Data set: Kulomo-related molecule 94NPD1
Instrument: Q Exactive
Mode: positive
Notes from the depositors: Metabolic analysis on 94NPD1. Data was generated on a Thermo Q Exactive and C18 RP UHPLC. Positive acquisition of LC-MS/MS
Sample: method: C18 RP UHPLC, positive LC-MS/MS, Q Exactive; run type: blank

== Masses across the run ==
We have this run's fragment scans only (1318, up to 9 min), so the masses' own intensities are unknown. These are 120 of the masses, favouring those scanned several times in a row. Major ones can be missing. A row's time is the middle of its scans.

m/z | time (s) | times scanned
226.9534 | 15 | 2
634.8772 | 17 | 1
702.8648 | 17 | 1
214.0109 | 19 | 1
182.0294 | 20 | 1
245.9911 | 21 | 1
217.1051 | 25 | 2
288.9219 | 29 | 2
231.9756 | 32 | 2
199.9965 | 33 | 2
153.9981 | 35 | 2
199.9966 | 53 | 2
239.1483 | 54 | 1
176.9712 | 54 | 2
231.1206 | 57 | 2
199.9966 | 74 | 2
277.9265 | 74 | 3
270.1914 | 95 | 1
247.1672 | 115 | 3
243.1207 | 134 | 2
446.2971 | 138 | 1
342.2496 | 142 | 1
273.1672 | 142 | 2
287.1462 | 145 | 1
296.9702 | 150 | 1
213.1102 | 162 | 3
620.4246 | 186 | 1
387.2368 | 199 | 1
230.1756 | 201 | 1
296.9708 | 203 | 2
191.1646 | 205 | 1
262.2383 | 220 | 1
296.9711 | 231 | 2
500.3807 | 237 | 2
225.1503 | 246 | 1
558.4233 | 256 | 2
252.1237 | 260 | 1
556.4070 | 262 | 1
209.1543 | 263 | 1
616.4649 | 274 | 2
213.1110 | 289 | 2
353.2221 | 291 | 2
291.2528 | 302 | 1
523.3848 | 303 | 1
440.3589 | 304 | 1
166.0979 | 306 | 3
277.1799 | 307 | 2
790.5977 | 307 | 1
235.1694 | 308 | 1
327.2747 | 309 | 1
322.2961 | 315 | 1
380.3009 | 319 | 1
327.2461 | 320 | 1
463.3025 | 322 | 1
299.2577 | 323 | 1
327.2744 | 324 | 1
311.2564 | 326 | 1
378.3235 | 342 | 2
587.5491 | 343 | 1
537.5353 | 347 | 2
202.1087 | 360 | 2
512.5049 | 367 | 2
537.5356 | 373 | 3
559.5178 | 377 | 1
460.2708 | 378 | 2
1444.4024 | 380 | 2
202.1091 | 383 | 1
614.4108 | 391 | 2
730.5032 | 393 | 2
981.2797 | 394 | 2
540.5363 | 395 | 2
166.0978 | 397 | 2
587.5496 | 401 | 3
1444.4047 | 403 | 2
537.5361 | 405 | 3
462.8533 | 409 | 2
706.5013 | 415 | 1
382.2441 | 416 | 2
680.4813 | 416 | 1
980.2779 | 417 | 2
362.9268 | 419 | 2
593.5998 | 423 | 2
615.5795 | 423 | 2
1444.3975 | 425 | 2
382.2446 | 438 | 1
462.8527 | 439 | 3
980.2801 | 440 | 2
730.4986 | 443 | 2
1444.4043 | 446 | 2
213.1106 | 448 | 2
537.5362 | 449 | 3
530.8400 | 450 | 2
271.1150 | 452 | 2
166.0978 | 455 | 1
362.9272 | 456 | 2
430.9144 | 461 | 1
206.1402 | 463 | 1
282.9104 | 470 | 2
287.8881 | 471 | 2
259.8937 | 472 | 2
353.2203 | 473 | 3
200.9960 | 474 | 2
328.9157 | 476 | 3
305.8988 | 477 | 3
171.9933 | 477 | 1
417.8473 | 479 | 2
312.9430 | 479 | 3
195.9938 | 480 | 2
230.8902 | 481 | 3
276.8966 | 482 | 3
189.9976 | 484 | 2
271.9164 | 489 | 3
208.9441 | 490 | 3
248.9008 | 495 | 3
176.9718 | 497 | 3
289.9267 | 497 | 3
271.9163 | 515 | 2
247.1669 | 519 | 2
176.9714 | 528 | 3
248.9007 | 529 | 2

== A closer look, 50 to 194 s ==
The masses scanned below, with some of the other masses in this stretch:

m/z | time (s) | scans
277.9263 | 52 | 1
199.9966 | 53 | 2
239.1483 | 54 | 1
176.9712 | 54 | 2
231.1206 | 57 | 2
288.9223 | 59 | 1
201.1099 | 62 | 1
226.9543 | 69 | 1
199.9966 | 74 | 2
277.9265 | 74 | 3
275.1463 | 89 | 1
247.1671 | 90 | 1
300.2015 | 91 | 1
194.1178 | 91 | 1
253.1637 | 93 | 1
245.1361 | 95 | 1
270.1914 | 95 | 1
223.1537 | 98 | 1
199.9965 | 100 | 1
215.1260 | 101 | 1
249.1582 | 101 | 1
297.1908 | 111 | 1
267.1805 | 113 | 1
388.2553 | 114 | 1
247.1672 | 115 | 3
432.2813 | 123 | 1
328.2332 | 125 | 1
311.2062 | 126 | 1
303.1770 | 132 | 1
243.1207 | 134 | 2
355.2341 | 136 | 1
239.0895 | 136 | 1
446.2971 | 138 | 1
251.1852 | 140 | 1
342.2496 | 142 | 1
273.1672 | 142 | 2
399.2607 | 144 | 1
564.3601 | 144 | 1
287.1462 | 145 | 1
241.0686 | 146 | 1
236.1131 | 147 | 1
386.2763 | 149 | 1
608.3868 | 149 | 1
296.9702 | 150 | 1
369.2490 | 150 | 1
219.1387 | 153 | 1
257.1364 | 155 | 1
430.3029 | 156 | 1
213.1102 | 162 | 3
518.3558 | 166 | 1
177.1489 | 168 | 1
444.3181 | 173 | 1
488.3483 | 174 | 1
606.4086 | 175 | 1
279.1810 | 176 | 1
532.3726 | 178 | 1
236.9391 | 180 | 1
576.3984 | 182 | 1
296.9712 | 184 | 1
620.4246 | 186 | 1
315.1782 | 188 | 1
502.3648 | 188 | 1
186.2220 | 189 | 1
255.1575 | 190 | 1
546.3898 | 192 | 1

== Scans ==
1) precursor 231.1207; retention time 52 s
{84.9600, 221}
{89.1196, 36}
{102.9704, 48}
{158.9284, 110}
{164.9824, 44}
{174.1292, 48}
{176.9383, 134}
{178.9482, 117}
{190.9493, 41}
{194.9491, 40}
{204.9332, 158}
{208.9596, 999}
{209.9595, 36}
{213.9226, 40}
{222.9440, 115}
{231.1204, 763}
Likely inorganic or metal-containing ion.

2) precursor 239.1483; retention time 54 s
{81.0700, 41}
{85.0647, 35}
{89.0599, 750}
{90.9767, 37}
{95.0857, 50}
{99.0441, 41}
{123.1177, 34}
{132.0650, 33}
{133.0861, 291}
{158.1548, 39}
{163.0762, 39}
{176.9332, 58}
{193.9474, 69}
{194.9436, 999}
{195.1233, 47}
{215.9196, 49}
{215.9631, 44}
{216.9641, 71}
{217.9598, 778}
Composition C10H23O6+; not identified further. Much of the strong signal is not assigned to this ion.

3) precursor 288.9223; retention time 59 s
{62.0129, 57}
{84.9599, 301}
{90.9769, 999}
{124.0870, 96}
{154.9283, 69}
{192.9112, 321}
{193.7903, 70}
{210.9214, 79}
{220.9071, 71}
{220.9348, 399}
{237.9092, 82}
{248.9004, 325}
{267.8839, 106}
Likely inorganic or metal-containing ion.

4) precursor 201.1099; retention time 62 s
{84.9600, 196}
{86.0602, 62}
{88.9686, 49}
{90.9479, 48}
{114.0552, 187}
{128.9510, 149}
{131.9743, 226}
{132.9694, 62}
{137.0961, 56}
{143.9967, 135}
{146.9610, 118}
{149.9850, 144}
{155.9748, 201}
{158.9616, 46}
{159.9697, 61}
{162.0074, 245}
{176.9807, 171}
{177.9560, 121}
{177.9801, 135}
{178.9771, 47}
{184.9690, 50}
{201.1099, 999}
No confident match or formula.

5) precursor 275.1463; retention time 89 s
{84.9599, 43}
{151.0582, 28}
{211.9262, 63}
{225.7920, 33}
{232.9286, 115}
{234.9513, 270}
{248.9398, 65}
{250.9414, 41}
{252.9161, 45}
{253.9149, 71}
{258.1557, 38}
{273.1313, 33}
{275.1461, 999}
Ion formula probably C11H24NaO6+. Another ion of the same compound would help confirm this.

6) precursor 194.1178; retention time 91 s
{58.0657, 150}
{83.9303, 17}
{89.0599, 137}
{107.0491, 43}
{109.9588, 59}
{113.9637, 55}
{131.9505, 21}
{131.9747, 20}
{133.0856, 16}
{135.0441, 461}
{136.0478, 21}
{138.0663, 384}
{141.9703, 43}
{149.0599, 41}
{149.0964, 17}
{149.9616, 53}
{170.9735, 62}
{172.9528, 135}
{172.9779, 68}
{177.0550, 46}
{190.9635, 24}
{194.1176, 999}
Ion formula probably C11H16NO2+. This scan alone may not settle the call.

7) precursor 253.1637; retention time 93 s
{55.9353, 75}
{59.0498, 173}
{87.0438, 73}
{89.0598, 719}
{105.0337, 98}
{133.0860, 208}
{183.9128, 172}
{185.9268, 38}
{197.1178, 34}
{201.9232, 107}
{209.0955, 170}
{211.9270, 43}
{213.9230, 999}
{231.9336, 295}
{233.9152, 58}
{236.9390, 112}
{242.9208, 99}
Ion formula probably C11H25O6+. This spectrum alone may not be enough to confirm it. Much of the strong signal is not assigned to this ion.

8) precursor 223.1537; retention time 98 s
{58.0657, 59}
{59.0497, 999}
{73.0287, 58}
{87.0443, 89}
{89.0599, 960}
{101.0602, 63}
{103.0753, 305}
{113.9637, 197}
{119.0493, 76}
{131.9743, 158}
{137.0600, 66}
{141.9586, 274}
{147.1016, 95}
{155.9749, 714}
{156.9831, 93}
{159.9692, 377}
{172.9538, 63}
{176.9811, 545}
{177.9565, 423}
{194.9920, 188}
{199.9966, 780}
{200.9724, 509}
Likely formula C10H22O5 ([M+H]+, ion C10H23O5+). Much of the strong signal is not assigned to this ion.

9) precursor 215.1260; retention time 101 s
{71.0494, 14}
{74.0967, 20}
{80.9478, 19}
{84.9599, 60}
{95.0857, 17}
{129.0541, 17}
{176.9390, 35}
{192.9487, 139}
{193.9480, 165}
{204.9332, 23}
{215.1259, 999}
Low-mass fragments fit 95.0857 C7H11+, 74.0967 C4H12N+.

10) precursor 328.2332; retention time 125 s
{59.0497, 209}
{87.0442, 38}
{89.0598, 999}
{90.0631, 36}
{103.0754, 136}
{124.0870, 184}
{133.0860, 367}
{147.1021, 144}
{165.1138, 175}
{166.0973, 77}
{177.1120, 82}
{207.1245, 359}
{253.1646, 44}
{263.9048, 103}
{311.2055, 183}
Tentatively COCCOCCOCCOCCOCCOCCOC (C14H30O7, [M+NH4]+).
Candidates for C14H30O7 [M+NH4]+, with the chance of each: COCCOCCOCCOCCOCCOCCOC 57%; something else 43%
Fragment ions: m/z 59.0497 C3H7O+; m/z 89.0598 C4H9O2+; m/z 103.0754 C5H11O2+; m/z 133.0860 C6H13O3+; m/z 147.1021 C7H15O3+; m/z 177.1120 C8H17O4+; m/z 253.1646 C11H25O6+ (loss of C3H9NO); m/z 311.2055 C14H31O7+ (loss of NH3)

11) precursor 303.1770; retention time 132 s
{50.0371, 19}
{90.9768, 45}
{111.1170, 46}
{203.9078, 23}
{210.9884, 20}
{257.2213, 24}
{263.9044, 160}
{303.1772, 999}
Composition C13H28NaO6+; not identified further. Another ion of the same compound would help confirm this.

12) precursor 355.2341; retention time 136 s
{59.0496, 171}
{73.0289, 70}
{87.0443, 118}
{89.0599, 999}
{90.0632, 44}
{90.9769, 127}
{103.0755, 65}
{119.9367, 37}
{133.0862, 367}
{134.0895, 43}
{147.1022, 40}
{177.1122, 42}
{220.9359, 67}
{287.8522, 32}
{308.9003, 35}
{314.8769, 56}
Likely formula C16H34O8 ([M+H]+, ion C16H35O8+). Class: Organooxygen compounds.
Candidates for C16H34O8 [M+H]+, with the chance of each: COCCOCCOCCOCCOCCOCCOCCOC 23%; COCCOCCOCCOCCOCCOCCOCCCO 5%; something else 72%
Fragment ions: m/z 59.0496 C3H7O+; m/z 73.0289 C3H5O2+; m/z 87.0443 C4H7O2+; m/z 89.0599 C4H9O2+; m/z 103.0755 C5H11O2+; m/z 133.0862 C6H13O3+; m/z 177.1122 C8H17O4+

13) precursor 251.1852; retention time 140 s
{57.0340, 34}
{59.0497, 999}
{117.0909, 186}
Tentatively Tetrapropylene glycol, CC(O)COC(C)COC(C)COC(C)CO (C12H26O5, [M+H]+).
Candidates for C12H26O5 [M+H]+, with the chance of each: Tetrapropylene glycol, CC(O)COC(C)COC(C)COC(C)CO 53%; CC(O)COCC(C)OC(C)COCC(C)O 7%; 1-[2-[2-(2-hydroxypropoxy)propoxy]propoxy]propan-2-ol, CC(O)COCC(C)OCC(C)OCC(C)O 6%; 3-[3-[3-(3-hydroxypropoxy)propoxy]propoxy]propan-1-ol, OCCCOCCCOCCCOCCCO 4%; something else 30%
Fragment ions: m/z 59.0497 C3H7O+; m/z 117.0909 C6H13O2+

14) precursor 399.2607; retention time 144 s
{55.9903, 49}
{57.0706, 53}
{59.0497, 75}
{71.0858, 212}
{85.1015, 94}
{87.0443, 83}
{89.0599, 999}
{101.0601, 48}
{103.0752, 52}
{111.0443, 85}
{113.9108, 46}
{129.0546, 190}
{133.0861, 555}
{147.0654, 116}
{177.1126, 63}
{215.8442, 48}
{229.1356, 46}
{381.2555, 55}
Ion formula probably C18H39O9+.
Candidates for C18H38O9 [M+H]+, with the chance of each: CC(O)COC(C)COCCOCCOCCOCCOCCOCCO (in silico) 6%; COCCOCCOCCOCCOCCOCCOCCOCCOC 6%; something else 88%
Fragment ions: m/z 57.0706 C4H9+; m/z 59.0497 C3H7O+; m/z 71.0858 C5H11+; m/z 85.1015 C6H13+; m/z 87.0443 C4H7O2+; m/z 89.0599 C4H9O2+; m/z 101.0601 C5H9O2+; m/z 103.0752 C5H11O2+; m/z 111.0443 C6H7O2+; m/z 129.0546 C6H9O3+; m/z 133.0861 C6H13O3+; m/z 147.0654 C6H11O4+; m/z 177.1126 C8H17O4+

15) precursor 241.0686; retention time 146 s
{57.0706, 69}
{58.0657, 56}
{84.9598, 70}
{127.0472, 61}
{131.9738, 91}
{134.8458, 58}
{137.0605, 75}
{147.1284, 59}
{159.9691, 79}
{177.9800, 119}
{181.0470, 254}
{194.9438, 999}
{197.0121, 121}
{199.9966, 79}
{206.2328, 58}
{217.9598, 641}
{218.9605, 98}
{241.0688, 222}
Composition C9H14NaO6+; not identified further. Another ion of the same compound would help confirm this. Much of the strong signal is not assigned to this ion.

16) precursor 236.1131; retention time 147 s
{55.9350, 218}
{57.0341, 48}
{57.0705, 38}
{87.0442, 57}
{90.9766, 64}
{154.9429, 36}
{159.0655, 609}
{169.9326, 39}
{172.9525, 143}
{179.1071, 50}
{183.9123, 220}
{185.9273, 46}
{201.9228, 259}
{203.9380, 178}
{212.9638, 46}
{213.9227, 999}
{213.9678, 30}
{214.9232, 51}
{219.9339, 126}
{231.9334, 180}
Composition C9H18NO6+; not identified further. Much of the strong signal is not assigned to this ion.

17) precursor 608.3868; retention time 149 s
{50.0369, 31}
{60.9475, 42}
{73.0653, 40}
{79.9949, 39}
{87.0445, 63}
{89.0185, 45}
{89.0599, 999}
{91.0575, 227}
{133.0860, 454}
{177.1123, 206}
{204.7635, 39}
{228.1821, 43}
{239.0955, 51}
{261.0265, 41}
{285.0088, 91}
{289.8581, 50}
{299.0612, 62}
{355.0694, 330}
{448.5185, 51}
Tentatively HO-PEG13-OH, OCCOCCOCCOCCOCCOCCOCCOCCOCCOCCOCCOCCOCCO (C26H54O14, [M+NH4]+).
Candidates for C26H54O14 [M+NH4]+, with the chance of each: HO-PEG13-OH, OCCOCCOCCOCCOCCOCCOCCOCCOCCOCCOCCOCCOCCO 63%; something else 37%
Fragment ions: m/z 87.0445 C4H7O2+; m/z 89.0599 C4H9O2+; m/z 133.0860 C6H13O3+; m/z 177.1123 C8H17O4+; m/z 299.0612 C9H15O11+

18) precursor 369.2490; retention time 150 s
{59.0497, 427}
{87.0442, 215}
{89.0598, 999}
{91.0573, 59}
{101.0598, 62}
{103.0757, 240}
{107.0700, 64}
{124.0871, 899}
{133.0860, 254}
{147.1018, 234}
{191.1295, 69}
Ion formula probably C17H37O8+. Another ion of the same compound would help confirm this.
Fragment ions: m/z 59.0497 C3H7O+; m/z 87.0442 C4H7O2+; m/z 89.0598 C4H9O2+; m/z 101.0598 C5H9O2+; m/z 103.0757 C5H11O2+; m/z 107.0700 C4H11O3+; m/z 133.0860 C6H13O3+; m/z 147.1018 C7H15O3+; m/z 191.1295 C9H19O4+

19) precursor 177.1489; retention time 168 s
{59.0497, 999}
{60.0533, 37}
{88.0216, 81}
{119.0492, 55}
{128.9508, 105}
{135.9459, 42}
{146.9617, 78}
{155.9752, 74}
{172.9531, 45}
Ion formula probably C9H21O3+.
Fragment ions: m/z 59.0497 C3H7O+

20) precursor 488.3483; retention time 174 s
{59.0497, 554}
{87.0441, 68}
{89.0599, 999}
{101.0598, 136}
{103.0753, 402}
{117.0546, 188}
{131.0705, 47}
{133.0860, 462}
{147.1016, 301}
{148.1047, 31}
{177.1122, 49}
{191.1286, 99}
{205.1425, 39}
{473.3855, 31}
Ion formula probably C22H50NO10+. This scan alone may not settle the call.
Candidates for C22H46O10 [M+NH4]+, with the chance of each: CCCOCCOCCOCCOCCOCCOCCOCCOCCOCCOC 18%; COCCOCCOCCOCCOCCOCCOCCOCCOCCOC(C)C 7%; something else 75%
Fragment ions: m/z 59.0497 C3H7O+; m/z 87.0441 C4H7O2+; m/z 89.0599 C4H9O2+; m/z 101.0598 C5H9O2+; m/z 103.0753 C5H11O2+; m/z 117.0546 C5H9O3+; m/z 131.0705 C6H11O3+; m/z 133.0860 C6H13O3+; m/z 147.1016 C7H15O3+; m/z 177.1122 C8H17O4+; m/z 191.1286 C9H19O4+

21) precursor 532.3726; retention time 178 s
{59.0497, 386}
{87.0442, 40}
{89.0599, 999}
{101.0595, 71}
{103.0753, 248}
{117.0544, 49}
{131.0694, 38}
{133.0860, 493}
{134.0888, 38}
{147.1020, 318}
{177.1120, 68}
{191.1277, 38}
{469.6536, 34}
Likely formula C24H50O11 ([M+NH4]+, ion C24H54NO11+).
Candidates for C24H50O11 [M+NH4]+, with the chance of each: COCCOCCOCCOCCOCCOCCOCCOCCOCCOCCOC(C)C 17%; something else 83%
Fragment ions: m/z 59.0497 C3H7O+; m/z 87.0442 C4H7O2+; m/z 89.0599 C4H9O2+; m/z 101.0595 C5H9O2+; m/z 103.0753 C5H11O2+; m/z 117.0544 C5H9O3+; m/z 133.0860 C6H13O3+; m/z 147.1020 C7H15O3+; m/z 177.1120 C8H17O4+

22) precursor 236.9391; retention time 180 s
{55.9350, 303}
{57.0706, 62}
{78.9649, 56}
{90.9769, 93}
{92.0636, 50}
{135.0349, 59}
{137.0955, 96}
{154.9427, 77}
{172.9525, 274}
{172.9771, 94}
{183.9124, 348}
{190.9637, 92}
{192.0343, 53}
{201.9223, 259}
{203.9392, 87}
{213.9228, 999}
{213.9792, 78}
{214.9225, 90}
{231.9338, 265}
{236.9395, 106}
Likely inorganic or metal-containing ion.

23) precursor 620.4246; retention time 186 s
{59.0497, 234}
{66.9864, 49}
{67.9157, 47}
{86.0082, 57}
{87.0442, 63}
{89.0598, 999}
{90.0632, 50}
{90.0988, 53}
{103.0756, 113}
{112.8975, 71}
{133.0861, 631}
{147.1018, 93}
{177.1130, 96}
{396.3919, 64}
Likely formula C28H58O13 ([M+NH4]+, ion C28H62NO13+).
Candidates for C28H58O13 [M+NH4]+, with the chance of each: COCCOCCOCCOCCOCCOCCOCCOCCOCCOCCOCCOCCOC(C)C 10%; something else 90%
Fragment ions: m/z 59.0497 C3H7O+; m/z 87.0442 C4H7O2+; m/z 89.0598 C4H9O2+; m/z 103.0756 C5H11O2+; m/z 133.0861 C6H13O3+; m/z 147.1018 C7H15O3+; m/z 177.1130 C8H17O4+

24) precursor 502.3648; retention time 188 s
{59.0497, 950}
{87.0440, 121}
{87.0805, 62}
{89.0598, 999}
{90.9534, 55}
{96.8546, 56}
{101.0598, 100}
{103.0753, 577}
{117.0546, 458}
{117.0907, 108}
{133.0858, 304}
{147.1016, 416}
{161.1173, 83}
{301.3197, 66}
Low-mass fragments fit 117.0546 C5H9O3+, 89.0598 C4H9O2+, 87.0440 C4H7O2+, 59.0497 C3H7O+.

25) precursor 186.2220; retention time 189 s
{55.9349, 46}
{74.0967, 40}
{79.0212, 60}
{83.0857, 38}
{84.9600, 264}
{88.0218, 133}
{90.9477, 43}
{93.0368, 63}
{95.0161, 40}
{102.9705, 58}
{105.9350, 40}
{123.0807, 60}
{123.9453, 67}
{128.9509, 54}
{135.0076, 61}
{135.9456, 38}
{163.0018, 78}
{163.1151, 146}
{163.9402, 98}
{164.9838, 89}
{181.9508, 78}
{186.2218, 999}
Ion formula probably C12H28N+. This spectrum alone may not be enough to confirm it.

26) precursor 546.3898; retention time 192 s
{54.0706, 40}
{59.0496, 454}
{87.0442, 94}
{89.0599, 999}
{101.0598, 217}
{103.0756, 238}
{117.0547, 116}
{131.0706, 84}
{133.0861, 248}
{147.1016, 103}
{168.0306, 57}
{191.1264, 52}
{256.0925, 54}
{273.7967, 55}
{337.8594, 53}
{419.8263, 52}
Ion formula probably C25H56NO11+.
Candidates for C25H52O11 [M+NH4]+, with the chance of each: CCCCOCCOCCOCCOCCOCCOCCOCCOCCOCCOCCOC 24%; something else 76%
Fragment ions: m/z 59.0496 C3H7O+; m/z 87.0442 C4H7O2+; m/z 89.0599 C4H9O2+; m/z 101.0598 C5H9O2+; m/z 103.0756 C5H11O2+; m/z 117.0547 C5H9O3+; m/z 131.0706 C6H11O3+; m/z 133.0861 C6H13O3+; m/z 147.1016 C7H15O3+; m/z 168.0306 C7H6NO4+

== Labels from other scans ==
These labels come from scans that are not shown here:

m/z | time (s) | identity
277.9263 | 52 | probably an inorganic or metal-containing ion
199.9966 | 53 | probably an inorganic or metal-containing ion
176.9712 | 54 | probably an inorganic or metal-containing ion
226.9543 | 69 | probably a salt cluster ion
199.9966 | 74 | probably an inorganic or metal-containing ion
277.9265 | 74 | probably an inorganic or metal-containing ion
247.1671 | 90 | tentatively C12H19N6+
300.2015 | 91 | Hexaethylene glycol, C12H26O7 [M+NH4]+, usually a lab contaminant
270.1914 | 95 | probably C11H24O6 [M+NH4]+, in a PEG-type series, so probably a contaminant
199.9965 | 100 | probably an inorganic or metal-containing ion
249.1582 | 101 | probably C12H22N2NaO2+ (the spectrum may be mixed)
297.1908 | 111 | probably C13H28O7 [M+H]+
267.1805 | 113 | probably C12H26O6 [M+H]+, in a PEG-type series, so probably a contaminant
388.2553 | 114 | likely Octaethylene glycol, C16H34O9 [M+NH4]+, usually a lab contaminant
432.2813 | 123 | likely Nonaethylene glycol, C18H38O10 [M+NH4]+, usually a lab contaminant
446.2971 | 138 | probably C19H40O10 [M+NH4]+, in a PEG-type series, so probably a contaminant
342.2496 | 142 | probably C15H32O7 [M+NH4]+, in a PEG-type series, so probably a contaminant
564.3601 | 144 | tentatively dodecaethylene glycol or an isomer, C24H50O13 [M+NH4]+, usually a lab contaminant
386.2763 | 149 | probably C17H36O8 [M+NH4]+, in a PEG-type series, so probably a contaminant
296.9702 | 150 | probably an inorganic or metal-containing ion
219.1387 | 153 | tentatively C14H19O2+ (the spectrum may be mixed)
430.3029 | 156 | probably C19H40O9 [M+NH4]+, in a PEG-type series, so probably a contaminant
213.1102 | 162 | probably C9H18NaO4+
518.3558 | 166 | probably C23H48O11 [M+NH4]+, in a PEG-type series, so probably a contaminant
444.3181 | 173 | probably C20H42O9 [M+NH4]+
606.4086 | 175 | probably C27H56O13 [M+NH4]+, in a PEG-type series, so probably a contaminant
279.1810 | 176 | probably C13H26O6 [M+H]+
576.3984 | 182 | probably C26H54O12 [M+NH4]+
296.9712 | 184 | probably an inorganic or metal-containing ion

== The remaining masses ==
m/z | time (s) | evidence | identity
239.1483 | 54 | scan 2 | probably C10H23O6+ (the spectrum may be mixed)
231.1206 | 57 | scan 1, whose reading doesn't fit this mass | unknown
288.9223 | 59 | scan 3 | probably an inorganic or metal-containing ion
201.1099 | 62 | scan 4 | unknown
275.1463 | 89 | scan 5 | tentatively C11H24NaO6+
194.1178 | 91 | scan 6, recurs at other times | tentatively C11H16NO2+ (perhaps background, or a peak's tail)
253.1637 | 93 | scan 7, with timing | probably [M+H]+ of the molecule that gives 270.1914 (C11H24O6), in a PEG-type series, so probably a contaminant
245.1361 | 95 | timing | probably [M+Na]+ of the molecule that gives 223.1537 (C10H22O5), in a PEG-type series, so probably a contaminant
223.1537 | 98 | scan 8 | probably C10H22O5 [M+H]+ (the spectrum may be mixed), in a PEG-type series, so probably a contaminant
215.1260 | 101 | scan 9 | unknown
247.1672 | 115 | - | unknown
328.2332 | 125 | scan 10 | tentatively COCCOCCOCCOCCOCCOCCOC, C14H30O7 [M+NH4]+, usually a lab contaminant
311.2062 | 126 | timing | probably [M+H]+ of the molecule that gives 328.2332 (tentatively COCCOCCOCCOCCOCCOCCOC), usually a lab contaminant
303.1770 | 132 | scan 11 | probably C13H28NaO6+
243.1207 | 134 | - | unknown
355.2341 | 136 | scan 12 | probably C16H34O8 [M+H]+, in a PEG-type series, so probably a contaminant
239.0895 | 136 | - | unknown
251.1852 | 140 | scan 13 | tentatively Tetrapropylene glycol, C12H26O5 [M+H]+, usually a lab contaminant
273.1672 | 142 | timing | probably [M+Na]+ of the molecule that gives 251.1852 (tentatively Tetrapropylene glycol), usually a lab contaminant
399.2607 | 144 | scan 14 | tentatively C18H39O9+, in a PEG-type series, so probably a contaminant
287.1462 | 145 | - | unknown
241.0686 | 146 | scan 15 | probably C9H14NaO6+ (the spectrum may be mixed)
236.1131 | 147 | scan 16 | probably C9H18NO6+ (the spectrum may be mixed)
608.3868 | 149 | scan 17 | tentatively HO-PEG13-OH, C26H54O14 [M+NH4]+, usually a lab contaminant
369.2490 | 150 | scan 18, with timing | probably [M+H]+ of the molecule that gives 386.2763 (C17H36O8), in a PEG-type series, so probably a contaminant
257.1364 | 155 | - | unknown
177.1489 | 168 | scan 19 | tentatively C9H21O3+
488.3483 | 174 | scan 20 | tentatively C22H50NO10+
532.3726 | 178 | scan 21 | probably C24H50O11 [M+NH4]+
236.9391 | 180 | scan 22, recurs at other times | probably an inorganic or metal-containing ion (perhaps background, or a peak's tail)
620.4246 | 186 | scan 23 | probably C28H58O13 [M+NH4]+
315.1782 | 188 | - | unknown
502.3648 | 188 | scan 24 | unknown
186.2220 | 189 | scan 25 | tentatively C12H28N+
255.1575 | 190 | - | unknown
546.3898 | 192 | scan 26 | tentatively C25H56NO11+

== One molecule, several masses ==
- At 95 s, 2 masses probably come from one molecule, C11H24O6, in a PEG-type series, so probably a contaminant: 270.1914 [M+NH4]+ and 253.1637 [M+H]+.
- At 98 s, 2 masses probably come from one molecule, C10H22O5, in a PEG-type series, so probably a contaminant: 223.1537 [M+H]+ and 245.1361 [M+Na]+.
- At 125 s, 2 masses probably come from one molecule, tentatively COCCOCCOCCOCCOCCOCCOC (C14H30O7), usually a lab contaminant: 328.2332 [M+NH4]+ and 311.2062 [M+H]+.
- At 140 s, 2 masses probably come from one molecule, tentatively Tetrapropylene glycol (C12H26O5), usually a lab contaminant: 251.1852 [M+H]+ and 273.1672 [M+Na]+.
- At 149 s, 2 masses probably come from one molecule, C17H36O8, in a PEG-type series, so probably a contaminant: 386.2763 [M+NH4]+ and 369.2490 [M+H]+.